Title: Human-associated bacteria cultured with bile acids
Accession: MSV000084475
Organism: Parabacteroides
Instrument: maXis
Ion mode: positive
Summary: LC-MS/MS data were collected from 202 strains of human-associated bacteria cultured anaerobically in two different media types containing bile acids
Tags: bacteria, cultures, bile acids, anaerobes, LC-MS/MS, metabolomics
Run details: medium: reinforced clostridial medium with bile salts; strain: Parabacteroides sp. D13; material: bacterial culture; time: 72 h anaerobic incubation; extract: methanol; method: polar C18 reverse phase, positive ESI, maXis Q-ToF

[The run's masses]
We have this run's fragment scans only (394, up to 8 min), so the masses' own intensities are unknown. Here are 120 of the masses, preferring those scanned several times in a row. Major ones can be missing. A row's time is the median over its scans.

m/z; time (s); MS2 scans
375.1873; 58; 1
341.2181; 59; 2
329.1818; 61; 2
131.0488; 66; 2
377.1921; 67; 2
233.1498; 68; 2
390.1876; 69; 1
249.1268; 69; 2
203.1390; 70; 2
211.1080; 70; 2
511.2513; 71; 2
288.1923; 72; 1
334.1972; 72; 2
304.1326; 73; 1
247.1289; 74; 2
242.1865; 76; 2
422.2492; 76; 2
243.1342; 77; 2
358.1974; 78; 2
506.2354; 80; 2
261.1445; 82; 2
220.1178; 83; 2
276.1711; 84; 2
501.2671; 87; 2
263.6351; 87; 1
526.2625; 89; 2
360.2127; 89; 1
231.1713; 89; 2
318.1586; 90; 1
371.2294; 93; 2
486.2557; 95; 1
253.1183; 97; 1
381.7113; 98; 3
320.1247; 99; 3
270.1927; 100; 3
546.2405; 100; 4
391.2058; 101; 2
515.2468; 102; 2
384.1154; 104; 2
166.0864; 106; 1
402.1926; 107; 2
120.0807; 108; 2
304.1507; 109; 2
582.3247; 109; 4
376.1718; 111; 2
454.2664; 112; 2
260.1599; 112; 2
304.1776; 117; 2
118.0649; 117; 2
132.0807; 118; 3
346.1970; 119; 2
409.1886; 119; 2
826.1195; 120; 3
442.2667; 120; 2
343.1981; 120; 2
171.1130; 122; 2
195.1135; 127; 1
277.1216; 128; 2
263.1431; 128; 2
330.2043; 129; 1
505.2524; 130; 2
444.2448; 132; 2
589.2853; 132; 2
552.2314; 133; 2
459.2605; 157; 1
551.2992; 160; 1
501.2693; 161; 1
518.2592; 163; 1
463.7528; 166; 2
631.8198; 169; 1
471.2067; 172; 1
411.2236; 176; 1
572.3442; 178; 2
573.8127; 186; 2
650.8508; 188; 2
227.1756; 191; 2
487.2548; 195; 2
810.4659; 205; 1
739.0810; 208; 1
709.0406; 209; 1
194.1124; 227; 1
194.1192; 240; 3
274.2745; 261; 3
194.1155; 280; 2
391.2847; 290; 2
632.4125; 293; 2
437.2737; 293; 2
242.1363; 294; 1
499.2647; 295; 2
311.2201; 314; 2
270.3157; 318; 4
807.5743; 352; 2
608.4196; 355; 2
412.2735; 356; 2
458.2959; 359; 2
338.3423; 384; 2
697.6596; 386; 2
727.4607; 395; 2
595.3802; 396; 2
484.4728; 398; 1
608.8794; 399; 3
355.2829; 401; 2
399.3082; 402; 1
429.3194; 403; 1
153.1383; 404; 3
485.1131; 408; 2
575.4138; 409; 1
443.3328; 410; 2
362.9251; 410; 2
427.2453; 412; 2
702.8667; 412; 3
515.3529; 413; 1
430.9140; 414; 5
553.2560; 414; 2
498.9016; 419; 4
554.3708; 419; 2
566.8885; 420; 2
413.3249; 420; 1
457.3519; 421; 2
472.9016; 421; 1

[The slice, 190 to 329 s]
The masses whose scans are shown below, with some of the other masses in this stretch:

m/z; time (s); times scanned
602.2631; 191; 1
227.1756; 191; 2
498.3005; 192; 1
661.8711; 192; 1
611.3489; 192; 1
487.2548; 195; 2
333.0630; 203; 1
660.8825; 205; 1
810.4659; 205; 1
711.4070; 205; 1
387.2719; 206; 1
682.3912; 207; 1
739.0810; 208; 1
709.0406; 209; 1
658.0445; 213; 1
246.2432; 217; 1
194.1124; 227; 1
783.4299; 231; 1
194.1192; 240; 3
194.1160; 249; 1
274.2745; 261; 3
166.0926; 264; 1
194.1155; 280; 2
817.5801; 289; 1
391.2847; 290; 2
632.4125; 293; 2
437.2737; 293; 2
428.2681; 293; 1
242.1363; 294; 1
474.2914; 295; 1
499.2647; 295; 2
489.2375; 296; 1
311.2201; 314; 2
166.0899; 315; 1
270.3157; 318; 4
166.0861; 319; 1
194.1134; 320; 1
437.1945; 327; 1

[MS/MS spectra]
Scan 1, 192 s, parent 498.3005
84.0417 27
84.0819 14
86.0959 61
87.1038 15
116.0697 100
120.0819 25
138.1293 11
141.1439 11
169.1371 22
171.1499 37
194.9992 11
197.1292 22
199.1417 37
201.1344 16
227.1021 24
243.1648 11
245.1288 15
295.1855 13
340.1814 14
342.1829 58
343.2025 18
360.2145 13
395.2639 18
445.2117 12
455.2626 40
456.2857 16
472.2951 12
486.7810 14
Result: By mass alone: 171.1499 C9H19N2O+, 86.0959 C5H12N+. Commonly read as 86.0959 (leucine or isoleucine immonium), though other structures fit. No confident formula. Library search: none.

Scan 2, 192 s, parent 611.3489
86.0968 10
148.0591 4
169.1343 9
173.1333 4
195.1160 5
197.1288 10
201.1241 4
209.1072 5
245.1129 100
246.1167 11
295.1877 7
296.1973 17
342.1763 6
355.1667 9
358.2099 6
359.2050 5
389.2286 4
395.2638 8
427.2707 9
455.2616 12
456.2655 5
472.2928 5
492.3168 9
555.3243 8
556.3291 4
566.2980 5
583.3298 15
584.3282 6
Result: By mass alone: 169.1343 C9H17N2O+, 86.0968 C5H12N+. No confident formula. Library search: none.

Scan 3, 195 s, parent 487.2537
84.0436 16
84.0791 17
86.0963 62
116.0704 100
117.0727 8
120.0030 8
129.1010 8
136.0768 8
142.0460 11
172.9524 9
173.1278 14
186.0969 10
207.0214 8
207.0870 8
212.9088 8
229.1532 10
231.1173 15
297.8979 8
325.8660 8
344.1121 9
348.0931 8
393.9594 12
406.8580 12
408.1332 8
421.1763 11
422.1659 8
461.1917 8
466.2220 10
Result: Tentative composition C25H35N4O6+.
Peaks: 344.1121 = C18H18NO6+ | 231.1173 = C18H15+ | 173.1278 = C8H17N2O2+ | 136.0768 = C8H10NO+ | 116.0704 = C5H10NO2+ | 86.0963 = C5H12N+ | 84.0436 = C4H6NO+

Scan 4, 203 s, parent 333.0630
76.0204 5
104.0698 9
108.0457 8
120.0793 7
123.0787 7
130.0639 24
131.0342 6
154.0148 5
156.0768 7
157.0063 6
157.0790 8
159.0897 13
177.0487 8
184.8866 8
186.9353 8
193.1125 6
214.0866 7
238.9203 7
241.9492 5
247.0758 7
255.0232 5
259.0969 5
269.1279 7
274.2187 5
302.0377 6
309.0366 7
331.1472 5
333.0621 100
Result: Tentative composition C12H14N4NaO4S+. Another ion of the same compound would help confirm this.

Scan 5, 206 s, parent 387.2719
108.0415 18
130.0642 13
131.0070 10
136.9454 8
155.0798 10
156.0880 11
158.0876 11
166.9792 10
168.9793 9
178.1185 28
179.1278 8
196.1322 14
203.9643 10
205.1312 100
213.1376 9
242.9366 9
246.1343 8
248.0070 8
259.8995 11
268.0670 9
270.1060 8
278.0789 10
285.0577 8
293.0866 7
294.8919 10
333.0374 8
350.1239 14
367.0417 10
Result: Tentative composition C20H36N4NaO2+. A better scan would help confirm this.
Peaks: 213.1376 = C12H18N2Na+ | 205.1312 = C10H18N2NaO+ | 155.0798 = C5H12N2NaO2+ | 108.0415 = C4H7NNaO+

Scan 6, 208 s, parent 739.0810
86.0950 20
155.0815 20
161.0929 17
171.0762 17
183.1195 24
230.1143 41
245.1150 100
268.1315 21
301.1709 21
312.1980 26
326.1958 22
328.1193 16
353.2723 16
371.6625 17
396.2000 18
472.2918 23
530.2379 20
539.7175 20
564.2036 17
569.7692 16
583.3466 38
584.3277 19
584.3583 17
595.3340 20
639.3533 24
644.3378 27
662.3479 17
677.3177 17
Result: By mass alone: 171.0762 C7H11N2O3+. No confident formula. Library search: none.

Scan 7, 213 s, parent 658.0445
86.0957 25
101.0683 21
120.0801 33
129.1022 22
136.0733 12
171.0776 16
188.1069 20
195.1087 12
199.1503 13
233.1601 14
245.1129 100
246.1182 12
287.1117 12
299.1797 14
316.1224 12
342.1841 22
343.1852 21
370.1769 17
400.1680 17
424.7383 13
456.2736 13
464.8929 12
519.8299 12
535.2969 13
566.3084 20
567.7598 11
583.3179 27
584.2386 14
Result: By mass alone: 120.0801 C8H10N+, 86.0957 C5H12N+. Commonly read as 120.0801 (phenylalanine immonium), 86.0957 (leucine or isoleucine immonium), though other structures fit. No confident formula. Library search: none.

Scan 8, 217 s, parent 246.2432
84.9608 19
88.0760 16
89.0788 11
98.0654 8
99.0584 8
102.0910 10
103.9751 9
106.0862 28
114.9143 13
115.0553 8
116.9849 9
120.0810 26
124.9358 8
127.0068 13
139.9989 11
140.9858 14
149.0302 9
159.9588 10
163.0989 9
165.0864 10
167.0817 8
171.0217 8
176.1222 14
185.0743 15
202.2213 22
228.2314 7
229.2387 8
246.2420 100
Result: Tentative composition C14H32NO2+.

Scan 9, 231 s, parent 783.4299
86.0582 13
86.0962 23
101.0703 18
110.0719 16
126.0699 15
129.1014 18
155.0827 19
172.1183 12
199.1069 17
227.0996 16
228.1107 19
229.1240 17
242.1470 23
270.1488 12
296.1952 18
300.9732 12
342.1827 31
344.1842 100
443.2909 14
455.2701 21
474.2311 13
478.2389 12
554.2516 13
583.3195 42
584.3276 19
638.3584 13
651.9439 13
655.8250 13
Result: By mass alone: 101.0703 C4H9N2O+, 86.0962 C5H12N+. Commonly read as 86.0962 (leucine or isoleucine immonium), though other structures fit. No confident formula. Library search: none.

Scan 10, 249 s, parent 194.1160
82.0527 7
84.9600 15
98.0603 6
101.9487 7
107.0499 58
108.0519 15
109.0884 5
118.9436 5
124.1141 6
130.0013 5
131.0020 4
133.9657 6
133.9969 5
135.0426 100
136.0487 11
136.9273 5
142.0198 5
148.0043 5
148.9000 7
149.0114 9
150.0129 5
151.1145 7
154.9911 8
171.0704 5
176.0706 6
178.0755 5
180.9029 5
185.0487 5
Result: Losses from the precursor: C3H9N to 135.0426. By mass alone: 98.0603 C5H8NO+. No confident formula. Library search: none.

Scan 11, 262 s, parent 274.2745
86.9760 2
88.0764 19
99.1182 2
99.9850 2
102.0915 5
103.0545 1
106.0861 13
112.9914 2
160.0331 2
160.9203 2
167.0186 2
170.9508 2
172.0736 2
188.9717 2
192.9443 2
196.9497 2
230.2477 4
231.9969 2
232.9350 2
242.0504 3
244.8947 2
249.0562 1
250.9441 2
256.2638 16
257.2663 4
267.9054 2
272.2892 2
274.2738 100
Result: C16H36NO2+; most likely C16H35NO2 as [M+H]+. No structure assigned.
Peaks: 274.2738 = precursor | 256.2638 = C16H34NO+ | 230.2477 = C14H32NO+ | 106.0861 = C4H12NO2+ | 102.0915 = C5H12NO+ | 88.0764 = C4H10NO+
Chance of each structure: Lauryldiethanolamine, CCCCCCCCCCCCN(CCO)CCO as [M+H]+ 0.36 | Palmitic acid, CCCCCCCCCCCCCCCC(=O)O as [M+NH4]+ 0.26 | something else 0.38

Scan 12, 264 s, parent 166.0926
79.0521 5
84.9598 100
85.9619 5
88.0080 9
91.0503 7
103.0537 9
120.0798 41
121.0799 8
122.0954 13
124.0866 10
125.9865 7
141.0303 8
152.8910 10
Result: No confident formula. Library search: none.

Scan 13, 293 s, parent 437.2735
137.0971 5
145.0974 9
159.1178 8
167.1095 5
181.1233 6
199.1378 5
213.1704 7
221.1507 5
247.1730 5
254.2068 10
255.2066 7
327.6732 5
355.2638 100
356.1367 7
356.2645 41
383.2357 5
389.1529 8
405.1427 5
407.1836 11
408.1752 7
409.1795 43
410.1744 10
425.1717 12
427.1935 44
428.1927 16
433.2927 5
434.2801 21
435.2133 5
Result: Tentative composition C25H41O4S+. A better scan would help confirm this. Much of the strong signal is not assigned to this ion.

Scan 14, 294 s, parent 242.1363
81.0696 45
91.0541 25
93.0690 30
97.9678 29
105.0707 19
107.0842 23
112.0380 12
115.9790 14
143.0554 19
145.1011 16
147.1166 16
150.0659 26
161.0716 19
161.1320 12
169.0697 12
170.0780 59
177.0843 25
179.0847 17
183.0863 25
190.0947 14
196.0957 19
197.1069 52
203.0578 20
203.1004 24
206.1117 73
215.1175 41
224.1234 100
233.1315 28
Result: No confident formula. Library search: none.

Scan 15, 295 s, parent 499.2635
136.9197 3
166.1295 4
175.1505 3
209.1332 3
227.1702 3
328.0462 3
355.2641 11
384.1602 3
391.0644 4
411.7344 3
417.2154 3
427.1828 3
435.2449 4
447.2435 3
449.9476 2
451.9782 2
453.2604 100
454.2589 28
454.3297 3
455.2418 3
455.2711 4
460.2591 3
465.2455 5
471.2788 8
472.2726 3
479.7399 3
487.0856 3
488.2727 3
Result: Tentative composition C27H40NaO7+. A better scan would help confirm this.
Peaks: 453.2604 = C26H38NaO5+ | 355.2641 = C24H35O2+

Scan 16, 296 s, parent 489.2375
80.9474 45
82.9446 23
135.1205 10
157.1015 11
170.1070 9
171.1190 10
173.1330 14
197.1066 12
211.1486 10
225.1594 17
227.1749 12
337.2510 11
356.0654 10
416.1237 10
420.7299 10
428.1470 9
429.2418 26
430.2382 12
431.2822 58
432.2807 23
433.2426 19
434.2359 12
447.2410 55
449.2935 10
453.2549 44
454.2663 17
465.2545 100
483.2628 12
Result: By mass alone: 173.1330 C13H17+, 157.1015 C12H13+. No confident formula. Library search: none.

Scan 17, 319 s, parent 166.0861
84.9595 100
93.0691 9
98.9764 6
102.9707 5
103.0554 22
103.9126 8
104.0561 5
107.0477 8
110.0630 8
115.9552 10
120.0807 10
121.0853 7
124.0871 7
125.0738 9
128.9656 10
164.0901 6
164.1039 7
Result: The ion is C9H12NO2+. Much of the strong signal is not assigned to this ion.

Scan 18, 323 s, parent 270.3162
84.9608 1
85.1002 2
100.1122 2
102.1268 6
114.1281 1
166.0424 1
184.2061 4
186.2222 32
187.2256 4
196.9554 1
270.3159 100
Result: The ion is C18H40N+. A better scan would help confirm this.
Peaks: 270.3159 = precursor | 186.2222 = C12H28N+ | 184.2061 = C12H26N+ | 100.1122 = C6H14N+

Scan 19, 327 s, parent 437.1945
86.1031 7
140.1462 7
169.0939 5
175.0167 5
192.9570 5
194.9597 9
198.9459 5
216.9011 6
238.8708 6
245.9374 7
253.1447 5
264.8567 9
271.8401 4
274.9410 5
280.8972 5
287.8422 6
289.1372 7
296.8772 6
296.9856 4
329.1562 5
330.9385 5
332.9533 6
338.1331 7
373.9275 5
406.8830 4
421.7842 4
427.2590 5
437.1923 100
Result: Tentative composition C24H30NaO6+. A better scan would help confirm this.

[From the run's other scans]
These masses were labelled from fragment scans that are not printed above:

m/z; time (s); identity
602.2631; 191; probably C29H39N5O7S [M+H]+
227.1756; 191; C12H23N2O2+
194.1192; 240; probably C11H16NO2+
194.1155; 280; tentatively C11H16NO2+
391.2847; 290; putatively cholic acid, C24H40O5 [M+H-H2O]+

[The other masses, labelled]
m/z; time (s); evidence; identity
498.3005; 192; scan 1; no label
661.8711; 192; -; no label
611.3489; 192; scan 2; no label
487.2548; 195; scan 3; tentatively C25H35N4O6+
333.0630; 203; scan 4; tentatively C12H14N4NaO4S+
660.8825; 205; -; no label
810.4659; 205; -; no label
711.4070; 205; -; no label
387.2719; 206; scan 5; tentatively C20H36N4NaO2+
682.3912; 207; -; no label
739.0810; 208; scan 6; no label
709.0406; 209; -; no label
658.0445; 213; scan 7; no label
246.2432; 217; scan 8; tentatively C14H32NO2+
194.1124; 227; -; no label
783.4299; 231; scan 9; no label
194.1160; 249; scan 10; no label
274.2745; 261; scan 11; probably C16H35NO2 [M+H]+
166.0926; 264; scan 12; no label
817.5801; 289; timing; probably [2M+H]+ of the molecule that gives 391.2847 (putatively cholic acid)
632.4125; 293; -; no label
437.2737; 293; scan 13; tentatively C25H41O4S+ (the spectrum may be mixed)
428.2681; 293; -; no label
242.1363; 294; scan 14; no label
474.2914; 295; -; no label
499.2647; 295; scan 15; tentatively C27H40NaO7+
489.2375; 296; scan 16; no label
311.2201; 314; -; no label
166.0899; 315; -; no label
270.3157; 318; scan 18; probably C18H40N+
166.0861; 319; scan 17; probably C9H12NO2+ (the spectrum may be mixed)
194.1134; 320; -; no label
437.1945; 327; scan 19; tentatively C24H30NaO6+

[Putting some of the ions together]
- At 290 s, 2 masses probably come from one molecule, putatively cholic acid (C24H40O5): 391.2847 [M+H-H2O]+ and 817.5801 [2M+H]+.